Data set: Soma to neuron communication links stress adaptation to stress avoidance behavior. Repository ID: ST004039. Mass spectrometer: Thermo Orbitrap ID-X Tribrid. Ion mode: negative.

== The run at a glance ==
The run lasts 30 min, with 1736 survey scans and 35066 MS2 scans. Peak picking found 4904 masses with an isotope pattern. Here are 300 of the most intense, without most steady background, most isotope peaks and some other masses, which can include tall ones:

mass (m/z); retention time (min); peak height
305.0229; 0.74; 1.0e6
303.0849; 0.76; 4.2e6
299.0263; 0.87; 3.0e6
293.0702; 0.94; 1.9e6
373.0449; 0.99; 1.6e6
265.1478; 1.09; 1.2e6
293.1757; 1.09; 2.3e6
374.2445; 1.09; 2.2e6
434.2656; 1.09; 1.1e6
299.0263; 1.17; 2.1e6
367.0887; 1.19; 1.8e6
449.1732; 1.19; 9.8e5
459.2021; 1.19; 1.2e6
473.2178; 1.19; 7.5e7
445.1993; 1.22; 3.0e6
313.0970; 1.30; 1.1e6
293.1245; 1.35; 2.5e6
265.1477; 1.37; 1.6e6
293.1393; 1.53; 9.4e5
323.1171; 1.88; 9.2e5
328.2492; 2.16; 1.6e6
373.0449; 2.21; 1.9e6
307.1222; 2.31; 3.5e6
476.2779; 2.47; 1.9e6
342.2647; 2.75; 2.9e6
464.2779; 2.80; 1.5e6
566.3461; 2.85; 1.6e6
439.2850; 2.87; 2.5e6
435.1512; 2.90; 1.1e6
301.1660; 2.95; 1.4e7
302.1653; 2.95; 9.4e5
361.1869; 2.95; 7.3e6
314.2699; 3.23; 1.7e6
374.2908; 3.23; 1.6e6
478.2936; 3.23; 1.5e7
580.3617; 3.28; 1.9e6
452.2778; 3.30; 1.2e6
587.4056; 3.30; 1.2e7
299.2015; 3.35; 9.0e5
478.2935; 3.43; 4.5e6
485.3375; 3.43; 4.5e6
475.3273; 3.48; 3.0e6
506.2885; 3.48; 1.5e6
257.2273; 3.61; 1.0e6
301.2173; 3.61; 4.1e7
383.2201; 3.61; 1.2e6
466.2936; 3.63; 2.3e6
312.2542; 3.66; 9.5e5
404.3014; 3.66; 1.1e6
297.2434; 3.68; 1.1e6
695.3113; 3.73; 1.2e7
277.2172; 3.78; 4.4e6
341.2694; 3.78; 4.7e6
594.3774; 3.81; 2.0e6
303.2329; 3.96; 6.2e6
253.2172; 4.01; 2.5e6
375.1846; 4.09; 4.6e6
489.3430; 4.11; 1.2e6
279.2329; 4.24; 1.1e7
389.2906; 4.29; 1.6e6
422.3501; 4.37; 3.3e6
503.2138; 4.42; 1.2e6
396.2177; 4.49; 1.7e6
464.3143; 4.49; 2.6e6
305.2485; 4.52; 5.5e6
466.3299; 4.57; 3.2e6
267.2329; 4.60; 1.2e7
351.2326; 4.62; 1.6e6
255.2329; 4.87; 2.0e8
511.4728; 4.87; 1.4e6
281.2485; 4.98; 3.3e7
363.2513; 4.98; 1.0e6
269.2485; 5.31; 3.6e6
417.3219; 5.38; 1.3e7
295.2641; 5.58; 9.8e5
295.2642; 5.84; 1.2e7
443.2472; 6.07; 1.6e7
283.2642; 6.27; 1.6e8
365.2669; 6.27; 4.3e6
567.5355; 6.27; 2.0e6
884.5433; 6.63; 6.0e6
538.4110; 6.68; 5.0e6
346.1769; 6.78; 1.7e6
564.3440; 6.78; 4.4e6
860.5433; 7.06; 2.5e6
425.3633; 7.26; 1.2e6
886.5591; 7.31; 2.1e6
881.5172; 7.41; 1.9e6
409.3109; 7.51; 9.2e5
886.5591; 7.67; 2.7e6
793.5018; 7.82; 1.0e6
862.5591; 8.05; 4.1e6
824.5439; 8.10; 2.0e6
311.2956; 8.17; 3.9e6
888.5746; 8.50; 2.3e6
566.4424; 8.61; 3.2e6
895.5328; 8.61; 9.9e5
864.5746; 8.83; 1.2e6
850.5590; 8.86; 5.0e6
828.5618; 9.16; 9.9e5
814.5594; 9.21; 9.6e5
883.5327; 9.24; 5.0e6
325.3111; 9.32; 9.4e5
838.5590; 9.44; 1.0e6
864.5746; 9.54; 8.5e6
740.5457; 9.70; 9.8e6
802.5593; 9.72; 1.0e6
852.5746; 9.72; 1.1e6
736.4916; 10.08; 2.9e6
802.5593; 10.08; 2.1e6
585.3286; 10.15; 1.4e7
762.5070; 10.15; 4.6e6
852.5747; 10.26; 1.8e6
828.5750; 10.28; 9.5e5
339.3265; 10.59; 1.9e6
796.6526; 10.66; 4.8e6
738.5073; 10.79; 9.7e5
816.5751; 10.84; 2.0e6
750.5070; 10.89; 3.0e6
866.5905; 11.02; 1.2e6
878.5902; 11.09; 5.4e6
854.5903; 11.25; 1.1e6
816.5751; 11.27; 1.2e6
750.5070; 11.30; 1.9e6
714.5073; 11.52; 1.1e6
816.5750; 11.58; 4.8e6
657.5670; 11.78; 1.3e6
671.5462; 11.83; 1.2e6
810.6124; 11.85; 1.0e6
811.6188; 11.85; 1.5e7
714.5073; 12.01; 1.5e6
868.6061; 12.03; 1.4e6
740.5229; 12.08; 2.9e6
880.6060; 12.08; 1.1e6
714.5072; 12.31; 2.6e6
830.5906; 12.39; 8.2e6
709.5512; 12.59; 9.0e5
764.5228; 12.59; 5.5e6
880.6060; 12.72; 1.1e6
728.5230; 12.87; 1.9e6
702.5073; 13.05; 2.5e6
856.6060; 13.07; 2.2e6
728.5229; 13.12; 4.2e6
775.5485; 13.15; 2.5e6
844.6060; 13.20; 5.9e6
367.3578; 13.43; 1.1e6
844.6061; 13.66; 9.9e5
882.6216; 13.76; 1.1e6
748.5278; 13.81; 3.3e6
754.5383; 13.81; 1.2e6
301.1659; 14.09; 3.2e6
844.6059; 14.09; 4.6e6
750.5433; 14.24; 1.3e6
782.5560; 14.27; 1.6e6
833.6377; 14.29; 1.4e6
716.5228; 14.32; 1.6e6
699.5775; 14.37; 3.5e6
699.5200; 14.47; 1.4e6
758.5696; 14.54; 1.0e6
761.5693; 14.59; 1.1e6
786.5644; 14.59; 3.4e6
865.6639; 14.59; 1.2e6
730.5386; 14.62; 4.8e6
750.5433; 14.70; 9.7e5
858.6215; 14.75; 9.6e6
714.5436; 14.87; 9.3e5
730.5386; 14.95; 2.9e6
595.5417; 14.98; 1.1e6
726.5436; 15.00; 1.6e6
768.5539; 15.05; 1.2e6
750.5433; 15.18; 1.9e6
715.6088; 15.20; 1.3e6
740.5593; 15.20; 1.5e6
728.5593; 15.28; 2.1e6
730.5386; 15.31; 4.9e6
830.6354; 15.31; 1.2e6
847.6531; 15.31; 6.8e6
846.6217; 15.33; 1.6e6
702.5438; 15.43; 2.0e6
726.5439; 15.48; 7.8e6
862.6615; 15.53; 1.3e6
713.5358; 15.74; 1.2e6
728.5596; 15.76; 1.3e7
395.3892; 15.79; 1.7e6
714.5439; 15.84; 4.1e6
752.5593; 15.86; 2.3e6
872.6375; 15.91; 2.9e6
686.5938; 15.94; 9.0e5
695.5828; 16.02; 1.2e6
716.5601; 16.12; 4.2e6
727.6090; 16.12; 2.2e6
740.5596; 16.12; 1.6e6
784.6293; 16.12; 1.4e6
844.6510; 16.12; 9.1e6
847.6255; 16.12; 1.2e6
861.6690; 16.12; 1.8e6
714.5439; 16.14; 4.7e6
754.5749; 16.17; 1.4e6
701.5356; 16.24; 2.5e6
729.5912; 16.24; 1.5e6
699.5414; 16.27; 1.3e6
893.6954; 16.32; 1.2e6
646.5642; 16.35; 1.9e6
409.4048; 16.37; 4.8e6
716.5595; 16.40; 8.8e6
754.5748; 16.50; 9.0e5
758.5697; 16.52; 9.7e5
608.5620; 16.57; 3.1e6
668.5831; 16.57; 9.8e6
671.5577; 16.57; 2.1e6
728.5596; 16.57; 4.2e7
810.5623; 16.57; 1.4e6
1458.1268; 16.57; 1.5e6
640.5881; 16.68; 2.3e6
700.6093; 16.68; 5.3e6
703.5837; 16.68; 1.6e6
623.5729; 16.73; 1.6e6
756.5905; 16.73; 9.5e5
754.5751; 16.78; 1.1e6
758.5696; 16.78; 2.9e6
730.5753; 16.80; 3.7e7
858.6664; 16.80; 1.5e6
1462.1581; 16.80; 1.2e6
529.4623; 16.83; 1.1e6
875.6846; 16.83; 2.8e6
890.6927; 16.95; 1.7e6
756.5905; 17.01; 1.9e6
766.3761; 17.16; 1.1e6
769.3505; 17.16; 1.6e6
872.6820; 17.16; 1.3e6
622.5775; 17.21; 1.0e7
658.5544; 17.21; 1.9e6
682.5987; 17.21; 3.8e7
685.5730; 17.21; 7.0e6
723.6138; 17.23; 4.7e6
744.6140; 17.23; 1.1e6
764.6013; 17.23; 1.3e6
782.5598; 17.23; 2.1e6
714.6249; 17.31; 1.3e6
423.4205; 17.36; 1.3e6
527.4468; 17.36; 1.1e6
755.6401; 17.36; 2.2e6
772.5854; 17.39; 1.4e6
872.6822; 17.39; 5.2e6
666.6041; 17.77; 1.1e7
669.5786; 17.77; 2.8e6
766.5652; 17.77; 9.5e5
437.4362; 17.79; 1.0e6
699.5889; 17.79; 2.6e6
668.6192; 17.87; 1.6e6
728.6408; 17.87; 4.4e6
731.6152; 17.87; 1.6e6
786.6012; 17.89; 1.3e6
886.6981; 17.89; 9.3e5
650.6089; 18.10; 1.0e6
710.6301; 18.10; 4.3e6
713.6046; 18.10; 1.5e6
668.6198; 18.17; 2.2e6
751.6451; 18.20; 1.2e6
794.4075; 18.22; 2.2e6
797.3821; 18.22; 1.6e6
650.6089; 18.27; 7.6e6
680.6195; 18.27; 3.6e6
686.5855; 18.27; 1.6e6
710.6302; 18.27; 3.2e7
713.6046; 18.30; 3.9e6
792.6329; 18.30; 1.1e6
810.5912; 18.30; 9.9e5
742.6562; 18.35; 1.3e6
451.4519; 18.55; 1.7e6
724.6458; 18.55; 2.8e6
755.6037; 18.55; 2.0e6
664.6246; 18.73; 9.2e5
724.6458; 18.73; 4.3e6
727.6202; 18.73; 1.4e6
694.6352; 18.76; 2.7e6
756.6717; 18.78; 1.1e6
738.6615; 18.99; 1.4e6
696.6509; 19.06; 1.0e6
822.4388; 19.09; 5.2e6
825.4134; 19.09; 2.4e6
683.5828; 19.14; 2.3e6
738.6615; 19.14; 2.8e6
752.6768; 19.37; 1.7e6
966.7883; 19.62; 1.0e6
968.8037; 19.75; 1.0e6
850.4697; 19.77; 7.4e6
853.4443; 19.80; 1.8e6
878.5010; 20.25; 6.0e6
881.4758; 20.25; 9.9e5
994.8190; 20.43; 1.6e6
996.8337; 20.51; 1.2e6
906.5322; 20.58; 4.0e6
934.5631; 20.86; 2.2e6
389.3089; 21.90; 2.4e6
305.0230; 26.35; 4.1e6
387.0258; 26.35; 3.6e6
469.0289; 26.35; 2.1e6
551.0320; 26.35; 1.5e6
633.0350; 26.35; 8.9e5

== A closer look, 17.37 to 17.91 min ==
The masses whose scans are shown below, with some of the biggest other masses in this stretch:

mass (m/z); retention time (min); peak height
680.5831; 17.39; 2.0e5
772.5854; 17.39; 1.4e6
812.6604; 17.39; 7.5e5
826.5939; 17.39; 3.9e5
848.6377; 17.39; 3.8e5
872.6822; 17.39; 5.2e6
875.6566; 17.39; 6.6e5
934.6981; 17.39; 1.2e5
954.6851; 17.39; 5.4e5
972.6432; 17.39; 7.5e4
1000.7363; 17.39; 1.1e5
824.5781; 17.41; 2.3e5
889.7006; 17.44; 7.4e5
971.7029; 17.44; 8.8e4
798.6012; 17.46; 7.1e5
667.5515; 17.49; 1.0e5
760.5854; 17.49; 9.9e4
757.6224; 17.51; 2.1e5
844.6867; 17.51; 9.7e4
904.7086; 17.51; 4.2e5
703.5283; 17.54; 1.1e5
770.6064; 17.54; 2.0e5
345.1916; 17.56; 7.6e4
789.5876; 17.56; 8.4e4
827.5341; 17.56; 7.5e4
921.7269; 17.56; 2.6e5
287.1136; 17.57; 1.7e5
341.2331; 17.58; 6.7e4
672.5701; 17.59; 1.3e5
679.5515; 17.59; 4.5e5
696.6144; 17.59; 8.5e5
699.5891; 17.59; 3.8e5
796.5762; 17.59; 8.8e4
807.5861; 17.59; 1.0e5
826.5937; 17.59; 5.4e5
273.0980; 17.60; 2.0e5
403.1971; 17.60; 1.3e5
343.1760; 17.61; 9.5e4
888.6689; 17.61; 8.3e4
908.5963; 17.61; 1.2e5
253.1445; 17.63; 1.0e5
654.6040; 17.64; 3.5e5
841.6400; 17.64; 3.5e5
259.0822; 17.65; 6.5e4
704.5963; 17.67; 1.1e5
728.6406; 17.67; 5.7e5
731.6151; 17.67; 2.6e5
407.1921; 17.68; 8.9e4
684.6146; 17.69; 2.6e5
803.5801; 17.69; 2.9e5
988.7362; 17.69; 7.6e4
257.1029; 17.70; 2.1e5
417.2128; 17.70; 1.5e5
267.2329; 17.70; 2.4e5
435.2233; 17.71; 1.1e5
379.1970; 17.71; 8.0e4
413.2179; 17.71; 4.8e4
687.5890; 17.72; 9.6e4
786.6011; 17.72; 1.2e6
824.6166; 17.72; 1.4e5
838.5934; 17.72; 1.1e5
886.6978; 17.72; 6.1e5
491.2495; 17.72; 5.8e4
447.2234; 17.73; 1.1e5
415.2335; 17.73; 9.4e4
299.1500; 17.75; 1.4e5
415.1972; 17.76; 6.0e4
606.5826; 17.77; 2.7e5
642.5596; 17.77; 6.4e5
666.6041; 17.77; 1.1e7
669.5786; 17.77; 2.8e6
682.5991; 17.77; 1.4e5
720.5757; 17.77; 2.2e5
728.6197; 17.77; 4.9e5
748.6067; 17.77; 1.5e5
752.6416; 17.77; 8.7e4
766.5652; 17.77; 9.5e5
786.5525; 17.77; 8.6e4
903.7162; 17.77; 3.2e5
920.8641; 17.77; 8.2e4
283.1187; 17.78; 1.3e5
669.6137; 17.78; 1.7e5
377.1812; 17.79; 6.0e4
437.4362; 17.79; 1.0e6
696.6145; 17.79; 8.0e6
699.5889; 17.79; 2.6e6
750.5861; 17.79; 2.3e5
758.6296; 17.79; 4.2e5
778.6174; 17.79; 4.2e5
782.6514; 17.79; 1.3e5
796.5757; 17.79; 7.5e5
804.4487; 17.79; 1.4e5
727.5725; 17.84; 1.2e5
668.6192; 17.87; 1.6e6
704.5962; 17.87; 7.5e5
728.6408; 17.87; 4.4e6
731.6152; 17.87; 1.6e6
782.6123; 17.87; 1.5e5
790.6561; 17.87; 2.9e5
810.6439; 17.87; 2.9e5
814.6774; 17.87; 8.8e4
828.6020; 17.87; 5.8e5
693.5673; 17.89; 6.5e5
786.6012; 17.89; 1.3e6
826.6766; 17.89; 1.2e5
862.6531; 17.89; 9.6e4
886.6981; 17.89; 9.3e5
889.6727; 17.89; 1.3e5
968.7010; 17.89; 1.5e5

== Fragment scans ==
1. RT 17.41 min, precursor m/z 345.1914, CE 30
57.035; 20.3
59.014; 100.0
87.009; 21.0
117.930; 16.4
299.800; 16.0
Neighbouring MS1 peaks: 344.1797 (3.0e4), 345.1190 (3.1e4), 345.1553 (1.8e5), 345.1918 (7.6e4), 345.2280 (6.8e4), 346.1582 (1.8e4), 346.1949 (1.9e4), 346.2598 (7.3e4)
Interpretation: Ion formula probably C17H29O7-. The spectrum may be mixed.
Annotated peaks:
- 57.035 C3H5O-
- 59.014 C2H3O2-
- 87.009 C3H3O3-

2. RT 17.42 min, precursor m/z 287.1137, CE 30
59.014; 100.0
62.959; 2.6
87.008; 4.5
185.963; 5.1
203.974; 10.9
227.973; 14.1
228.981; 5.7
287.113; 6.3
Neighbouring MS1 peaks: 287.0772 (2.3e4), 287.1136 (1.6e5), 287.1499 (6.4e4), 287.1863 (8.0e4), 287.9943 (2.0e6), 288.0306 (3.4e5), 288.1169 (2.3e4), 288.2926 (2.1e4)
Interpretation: Ion formula probably C13H19O7-. The spectrum may be mixed.
Annotated peaks:
- 59.014 C2H3O2-
- 87.008 C3H3O3-
- 287.113 C13H19O7- (precursor)

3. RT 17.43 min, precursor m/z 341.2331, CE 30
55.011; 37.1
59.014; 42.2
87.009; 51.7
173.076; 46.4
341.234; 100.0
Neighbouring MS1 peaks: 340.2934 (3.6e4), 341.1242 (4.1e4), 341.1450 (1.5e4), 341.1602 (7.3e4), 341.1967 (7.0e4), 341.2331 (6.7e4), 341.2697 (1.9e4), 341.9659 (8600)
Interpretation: Ion formula probably C19H33O5-. The spectrum may be mixed.
Annotated peaks:
- 59.014 C2H3O2-
- 87.009 C3H3O3-
- 341.234 C19H33O5- (precursor)

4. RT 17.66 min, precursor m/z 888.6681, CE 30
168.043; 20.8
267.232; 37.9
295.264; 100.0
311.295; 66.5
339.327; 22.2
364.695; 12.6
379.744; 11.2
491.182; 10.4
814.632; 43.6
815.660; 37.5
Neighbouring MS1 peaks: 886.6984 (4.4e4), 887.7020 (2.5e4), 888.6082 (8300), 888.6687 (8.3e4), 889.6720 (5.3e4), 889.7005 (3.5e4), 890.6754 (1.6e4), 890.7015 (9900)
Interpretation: Level 3: PC 39:1 | C47H92NO8P | [M+CH3COO]-. Sum composition; the individual chains are not resolved.
Annotated peaks:
- 168.043 C4H11NO4P-
- 267.232 C17H31O2-
- 295.264 C19H35O2-
- 311.295 C20H39O2-
- 339.327 C22H43O2-
- 814.632 C46H89NO8P-

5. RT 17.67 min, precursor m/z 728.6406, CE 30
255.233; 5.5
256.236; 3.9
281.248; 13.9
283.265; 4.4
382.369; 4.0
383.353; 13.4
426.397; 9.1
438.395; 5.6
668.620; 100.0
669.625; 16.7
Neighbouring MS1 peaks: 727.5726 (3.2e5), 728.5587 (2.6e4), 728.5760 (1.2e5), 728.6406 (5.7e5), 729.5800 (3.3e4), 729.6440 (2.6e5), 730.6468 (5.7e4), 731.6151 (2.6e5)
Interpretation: Ion C43H86NO7-, likely [M+CH3COO]- of C41H83NO5; structure open. Likely class: Sphingolipids.
Annotated peaks:
- 255.233 C16H31O2-
- 281.248 C18H33O2-
- 283.265 C18H35O2-
- 382.369 C24H48NO2-
- 383.353 C24H47O3-
- 438.395 C27H52NO3-
- 668.620 C41H82NO5-

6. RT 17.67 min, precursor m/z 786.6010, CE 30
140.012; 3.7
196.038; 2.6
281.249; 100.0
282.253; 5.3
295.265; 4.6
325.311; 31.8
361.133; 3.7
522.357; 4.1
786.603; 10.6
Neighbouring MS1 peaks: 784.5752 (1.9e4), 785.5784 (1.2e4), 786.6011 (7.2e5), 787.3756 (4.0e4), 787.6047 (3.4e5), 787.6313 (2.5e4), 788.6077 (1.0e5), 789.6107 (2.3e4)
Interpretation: Lipid: PE 18:1_21:0 (C44H86NO8P, [M-H]-).
Annotated peaks:
- 281.249 C18H33O2-
- 295.265 C19H35O2-
- 325.311 C21H41O2-
- 522.357 C26H53NO7P-
- 786.603 C44H85NO8P- (precursor)

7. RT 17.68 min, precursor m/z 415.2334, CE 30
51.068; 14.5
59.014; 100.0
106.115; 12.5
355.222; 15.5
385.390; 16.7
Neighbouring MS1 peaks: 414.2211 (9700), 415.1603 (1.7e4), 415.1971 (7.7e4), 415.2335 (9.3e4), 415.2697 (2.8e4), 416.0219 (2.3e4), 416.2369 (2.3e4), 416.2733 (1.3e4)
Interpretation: Composition C21H35O8-; not identified further.
Annotated peaks:
- 59.014 C2H3O2-

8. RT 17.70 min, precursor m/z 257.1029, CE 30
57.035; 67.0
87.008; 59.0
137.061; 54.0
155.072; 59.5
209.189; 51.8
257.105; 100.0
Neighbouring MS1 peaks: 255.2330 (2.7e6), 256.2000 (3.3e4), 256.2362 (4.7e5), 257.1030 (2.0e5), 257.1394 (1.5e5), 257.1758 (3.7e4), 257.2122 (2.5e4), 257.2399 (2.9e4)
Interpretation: Composition C12H17O6-; not identified further.
Candidates for C12H18O6 [M-H]-, with the chance of each:
- 0.08 (5-acetyloxy-2,5-dimethyl-3,4-dioxohexan-2-yl) acetate, CC(=O)OC(C)(C)C(=O)C(=O)C(C)(C)OC(C)=O
- 0.04 CC1C(=O)OC2(C)C(CC(=O)O)OC(C)(C)OC12 (in silico)
- 0.88 something else
Annotated peaks:
- 57.035 C3H5O-
- 87.008 C3H3O3-
- 137.061 C8H9O2-
- 155.072 C8H11O3-
- 257.105 C12H17O6- (precursor)

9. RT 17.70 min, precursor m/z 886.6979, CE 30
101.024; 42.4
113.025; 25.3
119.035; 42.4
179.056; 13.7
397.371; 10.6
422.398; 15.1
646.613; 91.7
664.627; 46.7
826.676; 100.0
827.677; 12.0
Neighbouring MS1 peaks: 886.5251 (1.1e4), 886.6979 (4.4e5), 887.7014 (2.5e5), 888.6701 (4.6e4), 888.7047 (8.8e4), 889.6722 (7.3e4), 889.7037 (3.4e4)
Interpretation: Ion C50H96NO11-, likely [M+CH3COO]- of C48H93NO9; structure open. Likely class: Sphingolipids.
Annotated peaks:
- 101.024 C4H5O3-
- 113.025 C5H5O3-
- 119.035 C4H7O4-
- 179.056 C6H11O6-
- 397.371 C28H47N-•
- 646.613 C42H80NO3-
- 664.627 C42H82NO4-
- 826.676 C48H92NO9-

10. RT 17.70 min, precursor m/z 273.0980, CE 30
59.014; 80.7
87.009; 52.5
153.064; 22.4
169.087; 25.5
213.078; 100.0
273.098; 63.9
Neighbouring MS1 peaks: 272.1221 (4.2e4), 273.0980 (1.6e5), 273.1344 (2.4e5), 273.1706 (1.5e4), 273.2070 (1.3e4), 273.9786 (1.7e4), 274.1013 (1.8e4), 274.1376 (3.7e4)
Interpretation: Composition C12H17O7-; not identified further.
Annotated peaks:
- 59.014 C2H3O2-
- 87.009 C3H3O3-
- 169.087 C9H13O3-
- 213.078 C10H13O5-
- 273.098 C12H17O7- (precursor)

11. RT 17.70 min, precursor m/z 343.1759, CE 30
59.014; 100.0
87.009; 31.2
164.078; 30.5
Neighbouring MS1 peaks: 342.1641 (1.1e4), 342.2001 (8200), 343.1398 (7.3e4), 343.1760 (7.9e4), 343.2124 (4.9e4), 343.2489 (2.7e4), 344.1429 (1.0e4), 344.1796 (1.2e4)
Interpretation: Composition C17H27O7-; not identified further.
Annotated peaks:
- 59.014 C2H3O2-
- 87.009 C3H3O3-

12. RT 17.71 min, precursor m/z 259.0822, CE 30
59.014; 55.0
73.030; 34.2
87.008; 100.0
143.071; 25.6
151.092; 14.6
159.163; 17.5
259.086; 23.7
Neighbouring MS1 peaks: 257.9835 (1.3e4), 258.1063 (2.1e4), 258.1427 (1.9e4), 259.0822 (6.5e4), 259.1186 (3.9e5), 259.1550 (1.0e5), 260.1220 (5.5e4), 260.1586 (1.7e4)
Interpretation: Composition C11H15O7-; not identified further.
Annotated peaks:
- 59.014 C2H3O2-
- 73.030 C3H5O2-
- 87.008 C3H3O3-
- 143.071 C7H11O3-

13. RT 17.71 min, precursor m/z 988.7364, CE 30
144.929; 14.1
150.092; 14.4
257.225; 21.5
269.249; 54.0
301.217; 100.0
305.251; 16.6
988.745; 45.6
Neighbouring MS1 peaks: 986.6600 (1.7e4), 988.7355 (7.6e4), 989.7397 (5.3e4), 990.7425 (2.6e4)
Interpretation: Ion C58H103NO9P-, likely [M-H]- of C58H104NO9P; structure open. Likely class: Glycerophospholipids.
Candidates for C58H104NO9P [M-H]-, with the chance of each:
- 0.09 CCC=CCC=CCC=CCC=CCC=CCCCC(=O)OC(COC(=O)CCCCCCCCCCCCCCCC)COP(=O)(O)OCCNC(=O)CCCCCCCCCCCCCCC
- 0.05 CCC=CCC=CCC=CCC=CCC=CCCCC(=O)OCC(COP(=O)(O)OCCNC(=O)CCCCCCCCCCCCCCC)OC(=O)CCCCCCCCCCCCCCCC
- 0.86 something else
Annotated peaks:
- 150.092 C9H12NO-
- 269.249 C17H33O2-
- 301.217 C20H29O2-
- 988.745 C58H103NO9P- (precursor)

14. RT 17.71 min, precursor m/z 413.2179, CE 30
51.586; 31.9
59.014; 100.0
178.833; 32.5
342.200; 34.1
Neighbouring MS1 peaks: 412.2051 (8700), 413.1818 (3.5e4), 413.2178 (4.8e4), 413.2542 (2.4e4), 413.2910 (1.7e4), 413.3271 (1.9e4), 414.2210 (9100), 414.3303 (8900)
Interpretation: Ion formula probably C21H33O8-. This ion alone may not settle the call. The spectrum may be mixed.
Annotated peaks:
- 59.014 C2H3O2-

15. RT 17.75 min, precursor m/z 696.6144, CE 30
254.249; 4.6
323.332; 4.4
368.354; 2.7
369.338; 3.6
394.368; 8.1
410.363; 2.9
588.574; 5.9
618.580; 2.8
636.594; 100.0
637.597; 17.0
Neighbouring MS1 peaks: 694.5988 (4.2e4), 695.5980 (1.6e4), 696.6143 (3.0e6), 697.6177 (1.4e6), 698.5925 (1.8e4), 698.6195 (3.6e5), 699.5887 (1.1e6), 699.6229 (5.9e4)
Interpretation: Ion C42H82NO6-, likely [M+CH3COO]- of C40H79NO4; structure open.
Annotated peaks:
- 254.249 C16H32NO-
- 323.332 C22H43O-
- 394.368 C25H48NO2-
- 588.574 C39H74NO2-
- 636.594 C40H78NO4-

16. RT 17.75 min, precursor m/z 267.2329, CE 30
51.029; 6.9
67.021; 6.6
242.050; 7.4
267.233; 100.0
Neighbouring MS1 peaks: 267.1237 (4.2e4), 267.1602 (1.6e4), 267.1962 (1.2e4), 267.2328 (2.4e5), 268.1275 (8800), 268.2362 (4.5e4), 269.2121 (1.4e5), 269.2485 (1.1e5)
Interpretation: Ion formula probably C17H31O2-. This scan alone may not settle the call.

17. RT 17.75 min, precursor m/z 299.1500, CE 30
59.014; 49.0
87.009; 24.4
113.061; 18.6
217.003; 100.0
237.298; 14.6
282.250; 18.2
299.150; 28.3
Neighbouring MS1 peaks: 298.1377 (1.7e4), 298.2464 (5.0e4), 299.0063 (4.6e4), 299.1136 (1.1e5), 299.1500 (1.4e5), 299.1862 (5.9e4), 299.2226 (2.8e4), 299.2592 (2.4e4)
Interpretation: Composition C15H23O6-; not identified further. This ion alone may not settle the call. The spectrum may be mixed.

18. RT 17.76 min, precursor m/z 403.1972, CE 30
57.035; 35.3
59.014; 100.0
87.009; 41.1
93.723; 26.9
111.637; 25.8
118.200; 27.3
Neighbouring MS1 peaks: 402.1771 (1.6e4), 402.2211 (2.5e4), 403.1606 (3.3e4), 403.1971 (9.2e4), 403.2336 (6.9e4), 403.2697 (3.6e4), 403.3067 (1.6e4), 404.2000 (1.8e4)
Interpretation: Composition C19H31O9-; not identified further. The spectrum may be mixed.
Annotated peaks:
- 57.035 C3H5O-
- 59.014 C2H3O2-
- 87.009 C3H3O3-

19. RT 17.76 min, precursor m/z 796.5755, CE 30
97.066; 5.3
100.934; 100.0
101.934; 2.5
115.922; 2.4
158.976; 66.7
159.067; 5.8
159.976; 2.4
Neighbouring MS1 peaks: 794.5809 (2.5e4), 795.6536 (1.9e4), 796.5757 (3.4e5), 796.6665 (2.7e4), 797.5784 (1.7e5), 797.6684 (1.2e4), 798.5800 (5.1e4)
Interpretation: Formula: undetermined. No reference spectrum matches.

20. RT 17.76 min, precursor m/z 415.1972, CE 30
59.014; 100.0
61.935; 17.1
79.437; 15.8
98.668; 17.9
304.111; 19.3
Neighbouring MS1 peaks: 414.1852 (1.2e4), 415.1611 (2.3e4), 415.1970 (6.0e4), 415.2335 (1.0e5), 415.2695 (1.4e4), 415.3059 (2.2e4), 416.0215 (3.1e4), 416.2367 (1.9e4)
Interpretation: Composition C20H31O9-; not identified further. This scan alone may not settle the call. The spectrum may be mixed.
Annotated peaks:
- 59.014 C2H3O2-

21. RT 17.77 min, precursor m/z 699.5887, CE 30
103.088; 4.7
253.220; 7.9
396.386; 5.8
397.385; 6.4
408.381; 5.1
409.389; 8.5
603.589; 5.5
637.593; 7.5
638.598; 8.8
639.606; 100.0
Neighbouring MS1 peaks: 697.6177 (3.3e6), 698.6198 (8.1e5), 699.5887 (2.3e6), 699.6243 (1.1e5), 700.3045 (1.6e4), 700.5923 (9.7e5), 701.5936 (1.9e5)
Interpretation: Appears at about the same time as scan 15, and together they fit one molecule, C40H79NO4, as [M+CH3COO]- there and [M+NO3]- here. Going by this scan only: Reads as inorganic or metal-containing ion. This scan alone may not settle the call.

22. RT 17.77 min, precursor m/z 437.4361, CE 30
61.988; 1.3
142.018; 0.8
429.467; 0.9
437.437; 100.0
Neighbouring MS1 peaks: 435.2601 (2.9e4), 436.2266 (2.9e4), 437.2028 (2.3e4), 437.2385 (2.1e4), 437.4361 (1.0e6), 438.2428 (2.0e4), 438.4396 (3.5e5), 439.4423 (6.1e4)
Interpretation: Ion formula probably C29H57O2-. This scan alone may not settle the call.

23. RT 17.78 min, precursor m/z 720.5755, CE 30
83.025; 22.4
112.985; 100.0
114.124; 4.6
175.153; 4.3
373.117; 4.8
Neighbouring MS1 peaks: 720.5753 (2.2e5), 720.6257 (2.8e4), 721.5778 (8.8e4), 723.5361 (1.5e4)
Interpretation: Composition C41H77F3NO5-; not identified further. This ion alone may not settle the call.
Annotated peaks:
- 112.985 C2F3O2-

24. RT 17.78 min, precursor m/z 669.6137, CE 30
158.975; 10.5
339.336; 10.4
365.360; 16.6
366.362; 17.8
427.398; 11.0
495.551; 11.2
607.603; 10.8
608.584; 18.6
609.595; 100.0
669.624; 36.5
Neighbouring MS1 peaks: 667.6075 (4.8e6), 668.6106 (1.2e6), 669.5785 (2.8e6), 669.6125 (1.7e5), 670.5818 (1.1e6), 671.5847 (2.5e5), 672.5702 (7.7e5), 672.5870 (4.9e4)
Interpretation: Ion formula probably C40H81N2O5-. This ion alone may not settle the call. The spectrum may be mixed.
Annotated peaks:
- 495.551 C34H71O-
- 609.595 C38H77N2O3-

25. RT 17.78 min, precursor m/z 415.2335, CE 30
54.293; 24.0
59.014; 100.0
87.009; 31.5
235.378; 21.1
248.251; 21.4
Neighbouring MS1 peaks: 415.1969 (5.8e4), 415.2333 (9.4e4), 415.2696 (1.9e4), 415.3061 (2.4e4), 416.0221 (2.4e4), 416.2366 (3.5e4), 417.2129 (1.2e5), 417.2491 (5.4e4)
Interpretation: Ion formula probably C21H35O8-. The spectrum may be mixed.
Annotated peaks:
- 59.014 C2H3O2-
- 87.009 C3H3O3-

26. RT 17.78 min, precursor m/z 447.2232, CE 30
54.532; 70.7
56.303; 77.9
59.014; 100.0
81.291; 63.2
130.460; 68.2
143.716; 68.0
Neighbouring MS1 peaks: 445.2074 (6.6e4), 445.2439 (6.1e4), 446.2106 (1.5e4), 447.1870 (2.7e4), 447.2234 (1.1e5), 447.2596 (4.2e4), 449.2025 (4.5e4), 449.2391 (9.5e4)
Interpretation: Composition C21H35O10-; not identified further. This scan alone may not settle the call. Some main peaks are unassigned, so the spectrum may be mixed.

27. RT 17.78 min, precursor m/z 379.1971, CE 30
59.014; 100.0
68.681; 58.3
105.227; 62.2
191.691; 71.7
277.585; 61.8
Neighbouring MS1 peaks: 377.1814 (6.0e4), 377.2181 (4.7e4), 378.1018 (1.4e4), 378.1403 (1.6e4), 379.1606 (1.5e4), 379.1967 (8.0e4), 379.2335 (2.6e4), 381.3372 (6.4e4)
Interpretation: Composition C17H31O9-; not identified further. This ion alone may not settle the call. Some main peaks are unassigned, so the spectrum may be mixed.

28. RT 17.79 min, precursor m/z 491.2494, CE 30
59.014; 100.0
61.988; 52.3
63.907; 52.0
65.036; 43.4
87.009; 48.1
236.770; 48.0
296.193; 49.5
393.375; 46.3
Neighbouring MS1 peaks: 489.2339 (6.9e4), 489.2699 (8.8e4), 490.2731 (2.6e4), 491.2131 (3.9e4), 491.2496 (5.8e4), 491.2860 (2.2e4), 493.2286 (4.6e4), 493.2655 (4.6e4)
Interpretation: Ion formula probably C23H39O11-. This ion alone may not settle the call. Some main peaks are unassigned, so the spectrum may be mixed. The spectrum may be mixed.

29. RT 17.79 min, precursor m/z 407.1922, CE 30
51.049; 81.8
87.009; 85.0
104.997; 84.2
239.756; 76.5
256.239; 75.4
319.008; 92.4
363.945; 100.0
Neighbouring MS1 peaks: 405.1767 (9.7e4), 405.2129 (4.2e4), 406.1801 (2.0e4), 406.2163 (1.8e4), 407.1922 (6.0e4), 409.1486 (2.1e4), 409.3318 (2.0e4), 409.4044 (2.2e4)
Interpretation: Ion formula probably C18H31O10-. This scan alone may not settle the call. Some main peaks are unassigned, so the spectrum may be mixed.

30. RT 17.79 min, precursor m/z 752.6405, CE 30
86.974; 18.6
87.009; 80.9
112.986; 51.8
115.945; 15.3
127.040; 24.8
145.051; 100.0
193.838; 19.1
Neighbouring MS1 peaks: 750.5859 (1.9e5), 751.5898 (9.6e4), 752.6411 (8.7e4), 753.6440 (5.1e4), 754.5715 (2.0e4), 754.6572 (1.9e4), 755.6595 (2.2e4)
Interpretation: Formula: undetermined. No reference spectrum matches.

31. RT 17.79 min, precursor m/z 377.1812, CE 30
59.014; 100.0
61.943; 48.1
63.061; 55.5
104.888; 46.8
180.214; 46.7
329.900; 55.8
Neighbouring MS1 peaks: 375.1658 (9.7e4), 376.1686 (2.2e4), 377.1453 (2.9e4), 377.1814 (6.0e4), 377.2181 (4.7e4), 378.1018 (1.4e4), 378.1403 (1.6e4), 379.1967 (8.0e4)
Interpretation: Ion formula probably C17H29O9-. Some main peaks are unassigned, so the spectrum may be mixed. The spectrum may be mixed.

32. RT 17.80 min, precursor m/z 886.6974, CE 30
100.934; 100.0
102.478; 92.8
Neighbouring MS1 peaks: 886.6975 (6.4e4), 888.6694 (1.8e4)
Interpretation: Composition C50H96NO11-; not identified further. This scan alone may not settle the call. Some main peaks are unassigned, so the spectrum may be mixed.

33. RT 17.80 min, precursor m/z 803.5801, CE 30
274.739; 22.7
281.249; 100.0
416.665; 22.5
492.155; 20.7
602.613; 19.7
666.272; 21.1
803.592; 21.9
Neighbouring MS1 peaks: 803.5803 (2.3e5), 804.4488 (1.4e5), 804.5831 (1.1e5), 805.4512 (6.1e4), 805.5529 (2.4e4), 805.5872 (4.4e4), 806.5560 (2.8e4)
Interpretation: Ion formula probably C44H84O10P-.

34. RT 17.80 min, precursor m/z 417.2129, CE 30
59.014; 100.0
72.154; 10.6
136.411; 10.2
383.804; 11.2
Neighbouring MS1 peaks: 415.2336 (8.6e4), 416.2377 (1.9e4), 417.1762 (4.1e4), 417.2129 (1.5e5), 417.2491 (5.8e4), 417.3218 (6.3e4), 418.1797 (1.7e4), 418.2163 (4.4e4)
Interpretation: Composition C20H33O9-; not identified further. This scan alone may not settle the call. The spectrum may be mixed.
Annotated peaks:
- 59.014 C2H3O2-

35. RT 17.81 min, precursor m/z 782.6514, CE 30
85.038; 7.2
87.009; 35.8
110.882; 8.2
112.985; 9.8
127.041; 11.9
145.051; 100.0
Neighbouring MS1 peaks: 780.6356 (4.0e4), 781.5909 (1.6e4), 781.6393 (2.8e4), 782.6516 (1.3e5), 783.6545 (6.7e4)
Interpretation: Formula: undetermined. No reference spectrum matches.

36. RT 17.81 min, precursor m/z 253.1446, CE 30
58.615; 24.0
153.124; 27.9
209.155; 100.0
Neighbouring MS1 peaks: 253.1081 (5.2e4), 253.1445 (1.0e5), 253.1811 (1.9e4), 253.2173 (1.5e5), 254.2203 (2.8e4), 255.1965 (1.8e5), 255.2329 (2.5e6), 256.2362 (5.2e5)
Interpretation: Ion C14H21O4-, likely [M-H]- of C14H22O4; structure open. This scan alone may not settle the call. The spectrum may be mixed.
Candidates for C14H22O4 [M-H]-, with the chance of each:
- 0.23 C=C1C(=O)OC(CCCCCCCC)C1C(=O)O
- 0.04 4-methyl-2-octyl-5-oxo-2H-furan-3-carboxylic acid, CCCCCCCCC1OC(=O)C(C)=C1C(=O)O
- 0.73 something else
Annotated peaks:
- 209.155 C13H21O2-

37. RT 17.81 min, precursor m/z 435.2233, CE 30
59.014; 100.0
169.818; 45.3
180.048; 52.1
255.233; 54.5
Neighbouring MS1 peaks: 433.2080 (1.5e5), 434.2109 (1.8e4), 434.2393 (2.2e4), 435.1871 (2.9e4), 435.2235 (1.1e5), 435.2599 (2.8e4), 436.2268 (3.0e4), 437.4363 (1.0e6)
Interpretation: Ion formula probably C20H35O10-. This scan alone may not settle the call.
Annotated peaks:
- 59.014 C2H3O2-
- 255.233 C16H31O2-

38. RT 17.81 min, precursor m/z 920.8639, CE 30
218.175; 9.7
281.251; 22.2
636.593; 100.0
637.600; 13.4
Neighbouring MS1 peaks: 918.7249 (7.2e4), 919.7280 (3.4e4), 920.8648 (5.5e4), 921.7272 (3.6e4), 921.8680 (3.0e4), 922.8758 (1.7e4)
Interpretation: Composition C58H114NO6-; not identified further.
Annotated peaks:
- 636.593 C40H78NO4-

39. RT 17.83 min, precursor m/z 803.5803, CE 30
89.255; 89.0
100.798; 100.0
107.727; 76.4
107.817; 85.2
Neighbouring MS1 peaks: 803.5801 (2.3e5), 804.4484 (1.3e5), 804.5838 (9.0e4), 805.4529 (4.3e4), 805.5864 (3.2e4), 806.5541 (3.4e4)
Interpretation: Ion formula probably C44H84O10P-. This scan alone may not settle the call. Some main peaks are unassigned, so the spectrum may be mixed.

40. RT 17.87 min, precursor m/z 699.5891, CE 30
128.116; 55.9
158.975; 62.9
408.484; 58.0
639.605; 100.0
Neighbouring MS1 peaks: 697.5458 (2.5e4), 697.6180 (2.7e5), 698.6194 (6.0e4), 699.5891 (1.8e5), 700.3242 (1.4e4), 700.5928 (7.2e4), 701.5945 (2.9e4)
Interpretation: Elutes with scan 15, and together they fit one molecule, C40H79NO4, as [M+CH3COO]- there and [M+NO3]- here. Going by this scan only: Reads as inorganic or metal-containing ion. This scan alone may not settle the call.

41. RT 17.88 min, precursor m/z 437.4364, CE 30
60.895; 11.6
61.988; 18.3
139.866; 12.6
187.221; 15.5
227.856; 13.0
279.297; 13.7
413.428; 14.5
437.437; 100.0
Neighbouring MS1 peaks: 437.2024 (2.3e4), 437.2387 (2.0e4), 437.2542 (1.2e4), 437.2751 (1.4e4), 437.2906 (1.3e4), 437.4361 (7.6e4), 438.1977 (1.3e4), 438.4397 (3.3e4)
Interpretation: Ion formula probably C29H57O2-. This scan alone may not settle the call. The spectrum may be mixed.

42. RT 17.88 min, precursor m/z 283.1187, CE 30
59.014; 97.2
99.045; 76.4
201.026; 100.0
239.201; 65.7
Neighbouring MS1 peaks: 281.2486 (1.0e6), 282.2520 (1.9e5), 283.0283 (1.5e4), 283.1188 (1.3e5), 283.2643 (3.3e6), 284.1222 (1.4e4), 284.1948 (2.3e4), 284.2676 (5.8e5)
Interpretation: Ion formula probably C14H19O6-. This scan alone may not settle the call. The spectrum may be mixed.
Annotated peaks:
- 59.014 C2H3O2-
- 99.045 C5H7O2-

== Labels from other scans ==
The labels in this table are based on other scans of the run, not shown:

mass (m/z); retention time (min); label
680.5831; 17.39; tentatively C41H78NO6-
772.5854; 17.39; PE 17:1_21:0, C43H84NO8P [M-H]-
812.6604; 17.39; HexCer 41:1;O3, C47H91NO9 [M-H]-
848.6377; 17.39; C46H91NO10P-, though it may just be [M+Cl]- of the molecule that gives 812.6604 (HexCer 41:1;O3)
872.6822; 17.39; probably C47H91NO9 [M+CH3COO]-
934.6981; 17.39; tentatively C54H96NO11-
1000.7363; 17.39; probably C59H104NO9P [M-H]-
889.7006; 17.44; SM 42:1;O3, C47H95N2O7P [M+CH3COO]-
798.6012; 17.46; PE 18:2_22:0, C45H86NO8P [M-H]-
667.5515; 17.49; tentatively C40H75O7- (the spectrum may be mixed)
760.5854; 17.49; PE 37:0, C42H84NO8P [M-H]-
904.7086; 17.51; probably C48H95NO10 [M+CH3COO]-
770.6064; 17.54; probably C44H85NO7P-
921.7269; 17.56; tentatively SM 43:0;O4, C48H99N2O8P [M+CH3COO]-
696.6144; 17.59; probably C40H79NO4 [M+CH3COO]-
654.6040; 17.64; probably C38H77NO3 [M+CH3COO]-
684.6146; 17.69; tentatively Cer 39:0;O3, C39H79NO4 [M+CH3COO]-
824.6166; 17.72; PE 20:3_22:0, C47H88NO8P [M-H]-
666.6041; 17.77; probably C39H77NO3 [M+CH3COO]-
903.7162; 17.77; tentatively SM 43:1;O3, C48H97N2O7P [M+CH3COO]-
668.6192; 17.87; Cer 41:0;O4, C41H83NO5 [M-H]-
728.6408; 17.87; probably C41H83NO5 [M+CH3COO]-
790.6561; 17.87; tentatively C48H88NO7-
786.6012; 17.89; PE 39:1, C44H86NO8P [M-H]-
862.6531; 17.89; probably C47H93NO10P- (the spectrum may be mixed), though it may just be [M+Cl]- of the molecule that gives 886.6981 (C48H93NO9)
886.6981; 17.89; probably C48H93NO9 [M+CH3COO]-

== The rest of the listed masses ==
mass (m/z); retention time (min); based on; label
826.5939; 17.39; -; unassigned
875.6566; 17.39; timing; probably [M+NO3]- of the molecule that gives 812.6604 (HexCer 41:1;O3)
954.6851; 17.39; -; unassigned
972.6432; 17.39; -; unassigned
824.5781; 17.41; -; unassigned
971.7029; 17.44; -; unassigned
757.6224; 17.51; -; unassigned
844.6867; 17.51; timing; probably [M-H]- of the molecule that gives 904.7086 (C48H95NO10)
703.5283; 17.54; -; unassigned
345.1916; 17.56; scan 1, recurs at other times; tentatively C17H29O7- (the spectrum may be mixed) (perhaps background, or a peak's tail)
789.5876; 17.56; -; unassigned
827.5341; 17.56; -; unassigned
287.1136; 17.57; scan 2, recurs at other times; tentatively C13H19O7- (the spectrum may be mixed) (perhaps background, or a peak's tail)
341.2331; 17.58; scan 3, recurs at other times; tentatively C19H33O5- (the spectrum may be mixed) (perhaps background, or a peak's tail)
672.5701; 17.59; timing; probably [M+Cl]- of the molecule that gives 696.6144 (C40H79NO4)
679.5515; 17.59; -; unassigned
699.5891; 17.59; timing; probably [M+NO3]- of the molecule that gives 696.6144 (C40H79NO4)
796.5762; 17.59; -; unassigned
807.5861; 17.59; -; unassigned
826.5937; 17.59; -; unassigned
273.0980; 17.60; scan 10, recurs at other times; C12H17O7- (perhaps background, or a peak's tail)
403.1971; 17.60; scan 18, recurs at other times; C19H31O9- (the spectrum may be mixed) (perhaps background, or a peak's tail)
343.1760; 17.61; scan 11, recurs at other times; C17H27O7- (perhaps background, or a peak's tail)
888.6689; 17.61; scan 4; PC 39:1, C47H92NO8P [M+CH3COO]-
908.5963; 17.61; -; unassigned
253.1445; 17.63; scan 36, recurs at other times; probably C14H22O4 [M-H]- (the spectrum may be mixed) (perhaps background, or a peak's tail)
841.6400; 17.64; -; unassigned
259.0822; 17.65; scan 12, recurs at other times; C11H15O7- (perhaps background, or a peak's tail)
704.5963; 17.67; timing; probably [M+Cl]- of the molecule that gives 728.6406 (C41H83NO5)
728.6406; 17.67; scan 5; probably C41H83NO5 [M+CH3COO]-
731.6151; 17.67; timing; probably [M+NO3]- of the molecule that gives 728.6406 (C41H83NO5)
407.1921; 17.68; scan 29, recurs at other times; tentatively C18H31O10- (the spectrum may be mixed) (perhaps background, or a peak's tail)
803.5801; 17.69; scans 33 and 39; tentatively C44H84O10P-
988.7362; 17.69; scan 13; probably C58H104NO9P [M-H]-
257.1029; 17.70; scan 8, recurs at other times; C12H17O6- (perhaps background, or a peak's tail)
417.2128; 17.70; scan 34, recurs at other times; probably C20H33O9- (the spectrum may be mixed) (perhaps background, or a peak's tail)
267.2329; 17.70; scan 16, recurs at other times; tentatively C17H31O2- (perhaps background, or a peak's tail)
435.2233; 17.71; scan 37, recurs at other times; tentatively C20H35O10- (perhaps background, or a peak's tail)
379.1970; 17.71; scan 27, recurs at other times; probably C17H31O9- (the spectrum may be mixed) (perhaps background, or a peak's tail)
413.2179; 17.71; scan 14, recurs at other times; tentatively C21H33O8- (the spectrum may be mixed) (perhaps background, or a peak's tail)
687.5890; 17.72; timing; probably [M+NO3]- of the molecule that gives 684.6146 (tentatively Cer 39:0;O3)
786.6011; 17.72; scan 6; PE 18:1_21:0, C44H86NO8P [M-H]-
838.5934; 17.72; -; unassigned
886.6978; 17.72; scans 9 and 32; probably C48H93NO9 [M+CH3COO]-
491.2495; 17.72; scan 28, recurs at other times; tentatively C23H39O11- (the spectrum may be mixed) (perhaps background, or a peak's tail)
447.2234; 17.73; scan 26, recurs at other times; probably C21H35O10- (the spectrum may be mixed) (perhaps background, or a peak's tail)
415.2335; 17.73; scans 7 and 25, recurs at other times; C21H35O8- (perhaps background, or a peak's tail)
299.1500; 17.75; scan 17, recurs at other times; probably C15H23O6- (the spectrum may be mixed) (perhaps background, or a peak's tail)
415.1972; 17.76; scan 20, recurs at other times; probably C20H31O9- (the spectrum may be mixed) (perhaps background, or a peak's tail)
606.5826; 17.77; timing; probably [M-H]- of the molecule that gives 666.6041 (C39H77NO3)
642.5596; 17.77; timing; probably [M+Cl]- of the molecule that gives 666.6041 (C39H77NO3)
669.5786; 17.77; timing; probably [M+NO3]- of the molecule that gives 666.6041 (C39H77NO3)
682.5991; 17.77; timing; probably [M+HCOO]- of the molecule that gives 696.6145 (C40H79NO4)
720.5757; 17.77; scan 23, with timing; probably [M+CF3COO]- of the molecule that gives 666.6041 (C39H77NO3)
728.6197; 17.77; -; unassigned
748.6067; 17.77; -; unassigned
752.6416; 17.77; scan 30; unassigned
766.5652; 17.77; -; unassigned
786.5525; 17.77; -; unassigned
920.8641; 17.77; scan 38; C58H114NO6-
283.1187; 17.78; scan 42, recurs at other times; tentatively C14H19O6- (the spectrum may be mixed) (perhaps background, or a peak's tail)
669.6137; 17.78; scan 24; tentatively C40H81N2O5- (the spectrum may be mixed)
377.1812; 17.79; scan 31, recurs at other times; tentatively C17H29O9- (the spectrum may be mixed) (perhaps background, or a peak's tail)
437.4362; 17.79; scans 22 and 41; tentatively C29H57O2-
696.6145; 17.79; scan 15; probably C40H79NO4 [M+CH3COO]-
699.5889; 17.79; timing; probably [M+NO3]- of the molecule that gives 696.6145 (C40H79NO4)
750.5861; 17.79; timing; probably [M+CF3COO]- of the molecule that gives 696.6145 (C40H79NO4)
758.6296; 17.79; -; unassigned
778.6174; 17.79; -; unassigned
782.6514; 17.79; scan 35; unassigned
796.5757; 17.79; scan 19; unassigned
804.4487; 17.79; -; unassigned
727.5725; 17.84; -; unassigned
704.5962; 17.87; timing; probably [M+Cl]- of the molecule that gives 668.6192 (Cer 41:0;O4)
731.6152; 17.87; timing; probably [M+NO3]- of the molecule that gives 668.6192 (Cer 41:0;O4)
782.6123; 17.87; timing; probably [M+CF3COO]- of the molecule that gives 668.6192 (Cer 41:0;O4)
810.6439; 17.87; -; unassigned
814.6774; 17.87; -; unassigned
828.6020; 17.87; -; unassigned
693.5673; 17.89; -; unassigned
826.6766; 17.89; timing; probably [M-H]- of the molecule that gives 886.6981 (C48H93NO9)
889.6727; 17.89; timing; probably [M+NO3]- of the molecule that gives 886.6981 (C48H93NO9)
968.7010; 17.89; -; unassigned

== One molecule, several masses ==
- At 17.39 min, 2 masses probably come from one molecule, HexCer 41:1;O3 (C47H91NO9): 812.6604 [M-H]- and 875.6566 [M+NO3]-.
- At 17.51 min, 2 masses probably come from one molecule, C48H95NO10: 904.7086 [M+CH3COO]- and 844.6867 [M-H]-.
- At 17.59 min, 3 masses probably come from one molecule, C40H79NO4: 696.6144 [M+CH3COO]-, 672.5701 [M+Cl]- and 699.5891 [M+NO3]-.
- At 17.67 min, 3 masses probably come from one molecule, C41H83NO5: 728.6406 [M+CH3COO]-, 704.5963 [M+Cl]- and 731.6151 [M+NO3]-.
- At 17.69 min, 2 masses probably come from one molecule, tentatively Cer 39:0;O3 (C39H79NO4): 684.6146 [M+CH3COO]- and 687.5890 [M+NO3]-.
- At 17.77 min, 5 masses probably come from one molecule, C39H77NO3: 666.6041 [M+CH3COO]-, 606.5826 [M-H]-, 642.5596 [M+Cl]-, 669.5786 [M+NO3]- and 720.5757 [M+CF3COO]-.
- At 17.79 min, 4 masses probably come from one molecule, C40H79NO4: 696.6145 [M+CH3COO]-, 682.5991 [M+HCOO]-, 699.5889 [M+NO3]- and 750.5861 [M+CF3COO]-.
- At 17.87 min, 4 masses probably come from one molecule, Cer 41:0;O4 (C41H83NO5): 668.6192 [M-H]-, 704.5962 [M+Cl]-, 731.6152 [M+NO3]- and 782.6123 [M+CF3COO]-.
- At 17.89 min, 3 masses probably come from one molecule, C48H93NO9: 886.6981 [M+CH3COO]-, 826.6766 [M-H]- and 889.6727 [M+NO3]-.